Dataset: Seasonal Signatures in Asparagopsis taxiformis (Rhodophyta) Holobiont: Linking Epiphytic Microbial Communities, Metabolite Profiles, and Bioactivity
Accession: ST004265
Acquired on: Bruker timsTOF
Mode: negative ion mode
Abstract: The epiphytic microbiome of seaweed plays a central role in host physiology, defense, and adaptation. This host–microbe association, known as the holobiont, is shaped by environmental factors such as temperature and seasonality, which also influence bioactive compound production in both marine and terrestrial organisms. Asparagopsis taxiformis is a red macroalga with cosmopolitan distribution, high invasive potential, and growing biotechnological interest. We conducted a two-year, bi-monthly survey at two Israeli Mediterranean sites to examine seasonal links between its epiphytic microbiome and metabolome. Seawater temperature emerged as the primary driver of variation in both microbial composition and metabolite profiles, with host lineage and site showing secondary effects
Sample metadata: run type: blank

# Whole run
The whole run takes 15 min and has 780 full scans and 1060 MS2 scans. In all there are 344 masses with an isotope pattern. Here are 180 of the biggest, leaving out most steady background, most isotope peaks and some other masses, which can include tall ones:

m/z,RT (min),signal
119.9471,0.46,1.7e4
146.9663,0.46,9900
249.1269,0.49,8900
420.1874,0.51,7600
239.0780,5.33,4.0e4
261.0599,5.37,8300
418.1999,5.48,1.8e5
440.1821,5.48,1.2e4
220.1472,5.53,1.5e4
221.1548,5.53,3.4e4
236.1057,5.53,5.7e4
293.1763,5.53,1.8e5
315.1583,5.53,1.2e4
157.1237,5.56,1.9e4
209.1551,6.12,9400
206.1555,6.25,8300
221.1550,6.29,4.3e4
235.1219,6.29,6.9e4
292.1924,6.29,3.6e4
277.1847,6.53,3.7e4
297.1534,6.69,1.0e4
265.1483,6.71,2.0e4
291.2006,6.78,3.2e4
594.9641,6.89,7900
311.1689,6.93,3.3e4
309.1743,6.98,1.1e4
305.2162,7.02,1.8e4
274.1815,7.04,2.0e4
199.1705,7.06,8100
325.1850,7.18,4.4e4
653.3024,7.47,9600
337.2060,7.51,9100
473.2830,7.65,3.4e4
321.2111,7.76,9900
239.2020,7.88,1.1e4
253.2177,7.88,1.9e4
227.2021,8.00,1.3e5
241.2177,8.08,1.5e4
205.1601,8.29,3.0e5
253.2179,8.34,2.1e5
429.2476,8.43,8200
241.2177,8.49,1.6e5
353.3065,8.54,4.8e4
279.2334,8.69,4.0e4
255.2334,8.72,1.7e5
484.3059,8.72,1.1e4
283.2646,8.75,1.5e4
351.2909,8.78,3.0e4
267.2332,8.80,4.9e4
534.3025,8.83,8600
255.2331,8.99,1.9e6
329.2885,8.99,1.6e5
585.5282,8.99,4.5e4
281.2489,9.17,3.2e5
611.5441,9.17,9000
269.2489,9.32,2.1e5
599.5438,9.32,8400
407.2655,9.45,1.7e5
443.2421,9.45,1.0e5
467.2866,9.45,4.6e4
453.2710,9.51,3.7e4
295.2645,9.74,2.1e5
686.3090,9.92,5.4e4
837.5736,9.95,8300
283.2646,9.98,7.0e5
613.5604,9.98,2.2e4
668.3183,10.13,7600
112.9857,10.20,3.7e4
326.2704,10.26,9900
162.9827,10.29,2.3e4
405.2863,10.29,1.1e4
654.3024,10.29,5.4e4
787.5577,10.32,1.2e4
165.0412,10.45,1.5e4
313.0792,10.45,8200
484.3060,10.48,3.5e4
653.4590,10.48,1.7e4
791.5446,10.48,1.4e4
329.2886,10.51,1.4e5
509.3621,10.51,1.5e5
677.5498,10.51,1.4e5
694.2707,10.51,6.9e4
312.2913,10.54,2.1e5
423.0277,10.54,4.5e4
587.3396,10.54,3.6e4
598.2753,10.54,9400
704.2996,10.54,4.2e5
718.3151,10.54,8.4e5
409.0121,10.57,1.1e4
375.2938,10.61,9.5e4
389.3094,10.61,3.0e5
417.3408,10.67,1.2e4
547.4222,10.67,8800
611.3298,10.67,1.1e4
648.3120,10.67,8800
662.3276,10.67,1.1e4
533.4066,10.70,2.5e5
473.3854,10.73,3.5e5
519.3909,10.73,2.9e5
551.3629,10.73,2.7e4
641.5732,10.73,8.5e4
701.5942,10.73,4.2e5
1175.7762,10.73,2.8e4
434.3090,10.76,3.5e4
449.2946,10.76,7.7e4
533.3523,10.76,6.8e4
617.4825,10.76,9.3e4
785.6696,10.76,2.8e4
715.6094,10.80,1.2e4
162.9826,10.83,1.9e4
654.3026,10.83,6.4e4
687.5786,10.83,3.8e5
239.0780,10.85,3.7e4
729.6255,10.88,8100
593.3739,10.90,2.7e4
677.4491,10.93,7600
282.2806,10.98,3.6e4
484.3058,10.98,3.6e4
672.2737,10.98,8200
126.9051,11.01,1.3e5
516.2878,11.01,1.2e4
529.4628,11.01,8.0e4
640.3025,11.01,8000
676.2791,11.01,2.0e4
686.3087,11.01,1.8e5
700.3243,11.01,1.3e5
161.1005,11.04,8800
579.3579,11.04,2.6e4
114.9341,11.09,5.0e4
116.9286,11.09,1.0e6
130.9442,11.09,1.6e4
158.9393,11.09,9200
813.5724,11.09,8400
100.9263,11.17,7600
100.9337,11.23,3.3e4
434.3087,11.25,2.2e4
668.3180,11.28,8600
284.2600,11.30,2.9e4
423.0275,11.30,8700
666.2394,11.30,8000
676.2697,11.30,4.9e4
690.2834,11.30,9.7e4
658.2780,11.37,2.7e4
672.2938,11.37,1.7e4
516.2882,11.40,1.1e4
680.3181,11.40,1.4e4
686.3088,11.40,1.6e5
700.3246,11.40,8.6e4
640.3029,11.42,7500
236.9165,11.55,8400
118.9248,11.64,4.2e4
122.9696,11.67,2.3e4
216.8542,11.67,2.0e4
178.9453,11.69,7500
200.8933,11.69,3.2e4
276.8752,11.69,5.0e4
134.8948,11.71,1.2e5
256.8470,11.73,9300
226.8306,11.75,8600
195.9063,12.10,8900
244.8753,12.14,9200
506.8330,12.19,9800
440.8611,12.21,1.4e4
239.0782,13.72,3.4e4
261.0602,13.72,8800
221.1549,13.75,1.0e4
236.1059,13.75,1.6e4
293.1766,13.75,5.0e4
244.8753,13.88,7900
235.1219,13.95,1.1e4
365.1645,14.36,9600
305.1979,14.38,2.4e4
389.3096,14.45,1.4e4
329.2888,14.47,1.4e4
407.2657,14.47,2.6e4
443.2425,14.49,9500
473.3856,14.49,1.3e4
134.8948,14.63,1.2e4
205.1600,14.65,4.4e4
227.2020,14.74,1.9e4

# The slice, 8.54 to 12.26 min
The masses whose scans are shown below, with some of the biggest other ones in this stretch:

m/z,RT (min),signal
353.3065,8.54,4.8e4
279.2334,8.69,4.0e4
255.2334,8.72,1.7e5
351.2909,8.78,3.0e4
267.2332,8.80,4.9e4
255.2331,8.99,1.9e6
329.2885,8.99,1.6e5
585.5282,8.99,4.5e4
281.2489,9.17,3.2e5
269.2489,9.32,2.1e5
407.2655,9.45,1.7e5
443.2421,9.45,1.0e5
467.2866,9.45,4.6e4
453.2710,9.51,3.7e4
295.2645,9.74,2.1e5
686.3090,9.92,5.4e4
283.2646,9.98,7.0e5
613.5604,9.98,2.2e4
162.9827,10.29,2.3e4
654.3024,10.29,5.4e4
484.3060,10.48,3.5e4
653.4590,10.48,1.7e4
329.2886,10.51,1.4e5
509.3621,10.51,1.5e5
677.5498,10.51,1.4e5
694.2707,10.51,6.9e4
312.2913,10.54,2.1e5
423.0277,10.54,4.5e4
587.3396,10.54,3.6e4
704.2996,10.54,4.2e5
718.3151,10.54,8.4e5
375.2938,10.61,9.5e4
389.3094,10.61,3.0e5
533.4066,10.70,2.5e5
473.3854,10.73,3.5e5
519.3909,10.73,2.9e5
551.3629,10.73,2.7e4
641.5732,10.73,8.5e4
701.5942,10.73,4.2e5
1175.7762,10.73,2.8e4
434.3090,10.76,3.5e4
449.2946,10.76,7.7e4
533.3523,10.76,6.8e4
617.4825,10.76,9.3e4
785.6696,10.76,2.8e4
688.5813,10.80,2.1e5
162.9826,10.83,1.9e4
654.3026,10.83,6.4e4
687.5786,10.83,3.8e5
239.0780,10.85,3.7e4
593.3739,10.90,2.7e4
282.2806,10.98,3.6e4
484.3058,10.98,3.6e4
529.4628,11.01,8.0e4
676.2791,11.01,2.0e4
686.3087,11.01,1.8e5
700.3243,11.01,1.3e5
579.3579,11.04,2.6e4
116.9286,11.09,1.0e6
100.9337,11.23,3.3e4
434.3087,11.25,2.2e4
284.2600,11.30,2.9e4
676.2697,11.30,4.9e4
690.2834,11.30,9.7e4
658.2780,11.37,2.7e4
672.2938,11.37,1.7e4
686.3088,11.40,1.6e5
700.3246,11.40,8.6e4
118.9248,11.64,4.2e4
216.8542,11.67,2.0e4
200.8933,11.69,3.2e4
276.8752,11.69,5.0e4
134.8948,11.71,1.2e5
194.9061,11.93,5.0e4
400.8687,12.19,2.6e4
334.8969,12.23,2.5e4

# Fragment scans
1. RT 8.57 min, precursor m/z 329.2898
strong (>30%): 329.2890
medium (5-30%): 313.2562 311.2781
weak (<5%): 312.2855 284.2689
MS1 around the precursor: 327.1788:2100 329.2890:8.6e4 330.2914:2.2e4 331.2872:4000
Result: Tentative composition C20H41OS-. A better scan would help confirm this. Estimated probability 0.78.
Assigned peaks: 329.2890 C20H41OS- precursor; 313.2562 C19H37OS- loss of CH4; 311.2781 C20H39S- loss of H2O

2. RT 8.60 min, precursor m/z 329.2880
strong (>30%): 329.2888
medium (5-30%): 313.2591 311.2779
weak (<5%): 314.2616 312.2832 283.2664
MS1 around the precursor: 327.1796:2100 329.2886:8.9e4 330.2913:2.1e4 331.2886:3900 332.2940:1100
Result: Tentative composition C20H41OS-. A better scan would help confirm this.

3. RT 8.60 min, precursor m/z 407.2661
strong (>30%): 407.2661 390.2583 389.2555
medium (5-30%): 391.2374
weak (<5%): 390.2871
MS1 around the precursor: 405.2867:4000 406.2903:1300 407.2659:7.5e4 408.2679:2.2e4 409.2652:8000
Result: Tentative composition C20H39O8-. A better scan would help confirm this. Estimated probability 0.79.
Assigned peaks: 407.2661 C20H39O8- precursor; 389.2555 C20H37O7- loss of H2O

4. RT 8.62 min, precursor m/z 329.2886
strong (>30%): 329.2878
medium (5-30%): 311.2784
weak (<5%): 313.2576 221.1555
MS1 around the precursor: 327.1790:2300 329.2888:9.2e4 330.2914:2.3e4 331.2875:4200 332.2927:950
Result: Tentative composition C20H41OS-. A better scan would help confirm this. Estimated probability 0.70.
Assigned peaks: 329.2878 C20H41OS- precursor; 313.2576 C19H37OS- loss of CH4; 311.2784 C20H39S- loss of H2O

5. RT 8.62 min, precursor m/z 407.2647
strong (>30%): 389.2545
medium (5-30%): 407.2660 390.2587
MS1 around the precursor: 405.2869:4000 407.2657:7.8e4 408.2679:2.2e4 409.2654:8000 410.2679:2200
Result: Tentative composition C24H39O3S-. A better scan would help confirm this.

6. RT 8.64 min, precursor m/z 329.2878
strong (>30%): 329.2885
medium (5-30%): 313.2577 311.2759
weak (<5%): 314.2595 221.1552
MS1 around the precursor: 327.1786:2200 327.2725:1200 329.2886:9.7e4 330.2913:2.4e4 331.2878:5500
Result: Tentative composition C20H41OS-. A better scan would help confirm this.

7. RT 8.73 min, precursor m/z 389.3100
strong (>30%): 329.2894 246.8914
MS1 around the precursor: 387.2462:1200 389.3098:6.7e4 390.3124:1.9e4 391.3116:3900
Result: Tentative composition C22H45O3S-. This ion alone may not settle the call. Estimated probability 0.54.
Assigned peaks: 329.2894 C20H41OS- loss of C2H4O2

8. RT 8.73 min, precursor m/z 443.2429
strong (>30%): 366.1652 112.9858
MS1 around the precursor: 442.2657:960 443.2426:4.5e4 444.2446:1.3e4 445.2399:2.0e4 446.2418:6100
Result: Elutes with scan 3, and together they fit one molecule, C20H40O8, as [M-H]- there and [M+Cl]- here. From this scan alone: The ion is C26H35O6-. A better scan would help confirm this. Some main peaks are unassigned, so the spectrum may be mixed.

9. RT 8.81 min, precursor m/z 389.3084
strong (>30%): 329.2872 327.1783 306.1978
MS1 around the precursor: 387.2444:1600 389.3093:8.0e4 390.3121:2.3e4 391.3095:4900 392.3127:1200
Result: The ion is C25H41O3-. A better scan would help confirm this. Some main peaks are unassigned, so the spectrum may be mixed.

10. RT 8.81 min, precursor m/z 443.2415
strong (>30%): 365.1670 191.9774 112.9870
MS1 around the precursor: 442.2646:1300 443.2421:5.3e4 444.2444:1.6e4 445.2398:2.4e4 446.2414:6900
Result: This mass peaks at the same time as that of scan 3, and the two masses fit one molecule, C20H40O8, as [M-H]- there and [M+Cl]- here. The ion is then C20H40ClO8-.

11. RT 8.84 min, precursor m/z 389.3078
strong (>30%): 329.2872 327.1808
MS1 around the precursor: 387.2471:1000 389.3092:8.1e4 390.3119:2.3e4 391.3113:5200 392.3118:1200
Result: The ion is C25H41O3-. A better scan would help confirm this.

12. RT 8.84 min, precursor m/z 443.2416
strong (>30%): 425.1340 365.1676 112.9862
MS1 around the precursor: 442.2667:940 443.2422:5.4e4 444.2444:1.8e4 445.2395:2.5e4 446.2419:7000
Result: This mass peaks at the same time as that of scan 3, and the two masses fit one molecule, C20H40O8, as [M-H]- there and [M+Cl]- here. So this ion is probably C20H40ClO8-.

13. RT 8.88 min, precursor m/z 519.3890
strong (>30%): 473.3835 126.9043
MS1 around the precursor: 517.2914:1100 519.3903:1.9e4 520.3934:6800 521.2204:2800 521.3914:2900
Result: Tentative composition C28H55O8-. A better scan would help confirm this. Estimated probability 0.87.
Assigned peaks: 473.3835 C27H53O6- loss of CH2O2

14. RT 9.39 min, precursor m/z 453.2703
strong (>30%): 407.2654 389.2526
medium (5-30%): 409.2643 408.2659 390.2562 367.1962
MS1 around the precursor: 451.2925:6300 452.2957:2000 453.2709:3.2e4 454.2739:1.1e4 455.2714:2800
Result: This mass peaks at the same time as that of scan 3, and together they fit one molecule, C20H40O8, as [M-H]- there and [M+HCOO]- here. Going by this scan only: Tentative composition C25H41O5S-. This ion alone may not settle the call.

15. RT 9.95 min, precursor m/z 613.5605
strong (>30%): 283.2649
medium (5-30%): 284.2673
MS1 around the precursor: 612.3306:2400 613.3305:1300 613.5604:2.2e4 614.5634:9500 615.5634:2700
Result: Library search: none. Ranked ion formulas (unconfirmed): C38H77O3S- 0.09.

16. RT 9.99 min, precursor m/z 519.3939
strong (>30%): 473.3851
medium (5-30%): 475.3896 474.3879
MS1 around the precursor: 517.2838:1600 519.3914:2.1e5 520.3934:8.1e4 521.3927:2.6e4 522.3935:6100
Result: Tentative composition C28H55O8-. Estimated probability 0.72.
Assigned peaks: 473.3851 C27H53O6- loss of CH2O2

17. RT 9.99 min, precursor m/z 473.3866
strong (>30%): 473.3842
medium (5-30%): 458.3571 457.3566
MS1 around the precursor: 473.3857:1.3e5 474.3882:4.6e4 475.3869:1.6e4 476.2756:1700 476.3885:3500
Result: Appears at about the same time as scan 16, which has this ion among its fragments, so it may be a piece broken off in the ion source. Going by this scan only: Tentative composition C27H53O6-. This ion alone may not settle the call.

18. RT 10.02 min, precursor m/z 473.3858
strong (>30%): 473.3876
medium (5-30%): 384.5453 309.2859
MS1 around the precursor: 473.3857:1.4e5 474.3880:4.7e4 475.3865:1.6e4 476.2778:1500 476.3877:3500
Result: Elutes with scan 16, whose fragments include this mass, so it may be a piece broken off in the ion source. Without that clue: Tentative composition C27H53O6-. This ion alone may not settle the call.

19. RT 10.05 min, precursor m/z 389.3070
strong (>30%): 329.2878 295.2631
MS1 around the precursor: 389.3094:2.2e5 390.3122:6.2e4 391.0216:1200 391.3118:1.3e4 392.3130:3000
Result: The ion is C25H41O3-. A better scan would help confirm this.

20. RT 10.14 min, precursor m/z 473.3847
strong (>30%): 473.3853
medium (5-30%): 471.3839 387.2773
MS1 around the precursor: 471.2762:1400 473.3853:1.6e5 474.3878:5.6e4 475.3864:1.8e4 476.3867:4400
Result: Comes out with scan 16, whose fragments include this mass, so it may be a piece broken off in the ion source. Without that clue: Tentative composition C27H53O6-. This ion alone may not settle the call.

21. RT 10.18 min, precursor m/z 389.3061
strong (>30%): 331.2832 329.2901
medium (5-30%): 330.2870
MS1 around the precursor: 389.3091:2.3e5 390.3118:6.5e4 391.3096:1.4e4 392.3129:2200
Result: The ion is C25H41O3-. A better scan would help confirm this. Some main peaks are unassigned, so the spectrum may be mixed.

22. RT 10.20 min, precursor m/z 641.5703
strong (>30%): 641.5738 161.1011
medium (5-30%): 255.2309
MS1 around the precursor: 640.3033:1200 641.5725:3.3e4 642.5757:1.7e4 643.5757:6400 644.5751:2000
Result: The ion is C39H77O6-. A better scan would help confirm this.

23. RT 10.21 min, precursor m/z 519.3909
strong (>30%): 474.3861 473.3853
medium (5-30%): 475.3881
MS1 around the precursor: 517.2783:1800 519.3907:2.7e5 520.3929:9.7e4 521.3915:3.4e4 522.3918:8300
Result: Tentative composition C28H55O8-. Estimated probability 0.72.
Assigned peaks: 473.3853 C27H53O6- loss of CH2O2

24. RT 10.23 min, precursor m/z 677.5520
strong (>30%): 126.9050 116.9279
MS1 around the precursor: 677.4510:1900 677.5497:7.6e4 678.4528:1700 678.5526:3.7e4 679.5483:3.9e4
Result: Likely inorganic or metal-containing ion. A better scan would help confirm this. Estimated probability 0.78.

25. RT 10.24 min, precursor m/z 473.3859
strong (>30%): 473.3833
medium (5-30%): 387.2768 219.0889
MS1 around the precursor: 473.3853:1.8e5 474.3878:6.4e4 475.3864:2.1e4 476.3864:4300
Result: This mass peaks at the same time as that of scan 16, which has this ion among its fragments, so it may be a piece formed before the scan. From this scan alone: Tentative composition C27H53O6-. This ion alone may not settle the call.

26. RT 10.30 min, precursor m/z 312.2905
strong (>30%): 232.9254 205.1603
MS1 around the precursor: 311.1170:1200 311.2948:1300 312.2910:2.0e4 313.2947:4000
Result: Tentative composition C19H38NO2-. A better scan would help confirm this. Some main peaks are unassigned, so the spectrum may be mixed.

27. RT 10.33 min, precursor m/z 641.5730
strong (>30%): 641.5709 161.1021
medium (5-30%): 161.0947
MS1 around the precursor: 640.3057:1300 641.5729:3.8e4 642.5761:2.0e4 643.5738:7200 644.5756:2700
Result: The ion is C39H77O6-. A better scan would help confirm this.

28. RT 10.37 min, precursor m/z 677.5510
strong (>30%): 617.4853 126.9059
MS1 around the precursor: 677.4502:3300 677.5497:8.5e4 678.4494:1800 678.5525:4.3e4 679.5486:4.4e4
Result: Likely inorganic or metal-containing ion. A better scan would help confirm this. Estimated probability 0.78.

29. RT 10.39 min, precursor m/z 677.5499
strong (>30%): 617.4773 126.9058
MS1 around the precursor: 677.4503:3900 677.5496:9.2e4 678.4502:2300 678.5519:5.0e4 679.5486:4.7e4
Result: Likely inorganic or metal-containing ion. A better scan would help confirm this. Estimated probability 0.78.

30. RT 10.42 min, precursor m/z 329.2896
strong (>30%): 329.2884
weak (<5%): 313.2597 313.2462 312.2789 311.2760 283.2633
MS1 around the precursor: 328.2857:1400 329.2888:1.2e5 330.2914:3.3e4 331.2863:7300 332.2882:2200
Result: This mass peaks at the same time as that of scan 7, which has this ion among its fragments, so it may be a piece formed before the scan. Without that clue: Tentative composition C20H41OS-. A better scan would help confirm this.

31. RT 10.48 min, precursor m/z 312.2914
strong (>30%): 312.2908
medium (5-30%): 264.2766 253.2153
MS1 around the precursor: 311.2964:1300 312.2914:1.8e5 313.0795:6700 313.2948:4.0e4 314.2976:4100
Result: The ion is C19H38NO2-. A better scan would help confirm this.

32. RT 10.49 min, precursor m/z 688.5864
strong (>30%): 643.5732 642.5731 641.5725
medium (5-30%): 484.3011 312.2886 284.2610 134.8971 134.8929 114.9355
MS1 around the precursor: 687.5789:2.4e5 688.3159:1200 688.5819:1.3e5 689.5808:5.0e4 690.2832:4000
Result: Likely inorganic or metal-containing ion. Estimated probability 0.80.

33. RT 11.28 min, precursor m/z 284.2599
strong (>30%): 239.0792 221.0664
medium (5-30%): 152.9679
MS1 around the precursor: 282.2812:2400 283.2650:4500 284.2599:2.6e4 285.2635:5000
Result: Tentative composition C17H34NO2-. Some main peaks are unassigned, so the spectrum may be mixed.

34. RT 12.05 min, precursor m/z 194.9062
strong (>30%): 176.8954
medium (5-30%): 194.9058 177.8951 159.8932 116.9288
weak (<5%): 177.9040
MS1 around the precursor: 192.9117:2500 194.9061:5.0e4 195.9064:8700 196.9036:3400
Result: Likely inorganic or metal-containing ion. Estimated probability 0.80.

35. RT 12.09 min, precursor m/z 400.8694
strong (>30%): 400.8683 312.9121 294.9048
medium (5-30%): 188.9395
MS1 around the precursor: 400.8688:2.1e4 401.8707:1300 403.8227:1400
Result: Likely inorganic or metal-containing ion. Estimated probability 0.80.

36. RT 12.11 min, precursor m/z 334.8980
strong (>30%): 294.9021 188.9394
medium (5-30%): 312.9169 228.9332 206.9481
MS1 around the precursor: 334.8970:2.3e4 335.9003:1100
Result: Likely inorganic or metal-containing ion. Estimated probability 0.80.

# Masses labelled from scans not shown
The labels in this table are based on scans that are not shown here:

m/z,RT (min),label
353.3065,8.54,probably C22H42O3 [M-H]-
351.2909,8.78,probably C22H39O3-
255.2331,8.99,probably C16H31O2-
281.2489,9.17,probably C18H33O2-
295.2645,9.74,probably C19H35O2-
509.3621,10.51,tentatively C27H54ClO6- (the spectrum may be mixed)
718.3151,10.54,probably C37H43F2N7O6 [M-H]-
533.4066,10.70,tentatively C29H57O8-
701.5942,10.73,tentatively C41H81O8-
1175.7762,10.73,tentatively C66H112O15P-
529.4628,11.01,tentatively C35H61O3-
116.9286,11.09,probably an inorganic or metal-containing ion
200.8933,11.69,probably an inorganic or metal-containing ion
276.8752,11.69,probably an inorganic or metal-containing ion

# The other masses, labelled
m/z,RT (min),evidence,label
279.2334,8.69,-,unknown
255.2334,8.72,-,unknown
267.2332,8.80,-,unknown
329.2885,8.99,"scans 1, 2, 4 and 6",tentatively C20H41OS-
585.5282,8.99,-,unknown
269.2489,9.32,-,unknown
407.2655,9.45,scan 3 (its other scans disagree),"tentatively C20H39O8-, which with 453.2710 fits [M-H]- of C20H40O8"
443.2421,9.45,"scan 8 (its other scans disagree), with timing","probably C26H35O6- (the spectrum may be mixed), though it may just be [M+Cl]- of the molecule that gives 407.2655 (tentatively C20H40O8)"
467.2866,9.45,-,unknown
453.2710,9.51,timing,probably [M+HCOO]- of the molecule that gives 407.2655 (tentatively C20H40O8)
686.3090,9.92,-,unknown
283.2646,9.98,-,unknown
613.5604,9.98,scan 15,unknown
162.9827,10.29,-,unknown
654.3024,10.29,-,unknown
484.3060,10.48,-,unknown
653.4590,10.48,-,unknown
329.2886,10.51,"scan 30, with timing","C20H41OS-, probably an in-source fragment of the molecule that gives 389.3094 (tentatively C22H45O3S-)"
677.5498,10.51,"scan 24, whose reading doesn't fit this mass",unknown
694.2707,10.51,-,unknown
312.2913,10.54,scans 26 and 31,tentatively C19H38NO2- (the spectrum may be mixed)
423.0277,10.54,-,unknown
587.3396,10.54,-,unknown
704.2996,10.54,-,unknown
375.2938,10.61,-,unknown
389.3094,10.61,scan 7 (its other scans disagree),tentatively C22H45O3S-
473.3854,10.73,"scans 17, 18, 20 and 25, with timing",probably [M-H]- of the molecule that gives 533.4066 (tentatively C27H54O6)
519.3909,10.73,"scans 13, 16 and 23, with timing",probably [M+HCOO]- of the molecule that gives 533.4066 (tentatively C27H54O6)
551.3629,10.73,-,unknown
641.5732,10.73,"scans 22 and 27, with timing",probably [M-H]- of the molecule that gives 701.5942 (tentatively C39H78O6)
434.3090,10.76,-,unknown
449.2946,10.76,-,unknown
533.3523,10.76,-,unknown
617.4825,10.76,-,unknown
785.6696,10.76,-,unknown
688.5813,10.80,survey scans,probably an isotope peak of 687.5786
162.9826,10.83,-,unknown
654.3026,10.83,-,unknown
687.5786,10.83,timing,probably [M+HCOO]- of the molecule that gives 701.5942 (tentatively C39H78O6)
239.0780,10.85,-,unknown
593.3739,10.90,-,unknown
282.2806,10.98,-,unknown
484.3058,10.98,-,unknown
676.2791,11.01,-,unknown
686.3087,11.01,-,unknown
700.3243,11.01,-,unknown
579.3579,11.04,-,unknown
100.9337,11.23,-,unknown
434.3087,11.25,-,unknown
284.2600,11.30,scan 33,tentatively C17H34NO2- (the spectrum may be mixed)
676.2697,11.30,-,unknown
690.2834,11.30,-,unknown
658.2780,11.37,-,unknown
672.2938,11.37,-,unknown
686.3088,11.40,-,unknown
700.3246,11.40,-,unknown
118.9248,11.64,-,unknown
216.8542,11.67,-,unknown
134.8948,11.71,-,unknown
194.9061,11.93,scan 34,probably an inorganic or metal-containing ion
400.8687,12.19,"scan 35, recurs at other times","probably an inorganic or metal-containing ion (perhaps background, or a peak's tail)"
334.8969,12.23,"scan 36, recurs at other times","probably an inorganic or metal-containing ion (perhaps background, or a peak's tail)"

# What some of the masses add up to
- At 9.45 min, 2 masses probably come from one molecule, C20H40O8: 407.2655 [M-H]- and 453.2710 [M+HCOO]-.
- At 10.70 min, 3 masses probably come from one molecule, C27H54O6: 533.4066 [M+CH3COO]-, 473.3854 [M-H]- and 519.3909 [M+HCOO]-.
- At 10.73 min, 3 masses probably come from one molecule, C39H78O6: 701.5942 [M+CH3COO]-, 641.5732 [M-H]- and 687.5786 [M+HCOO]-.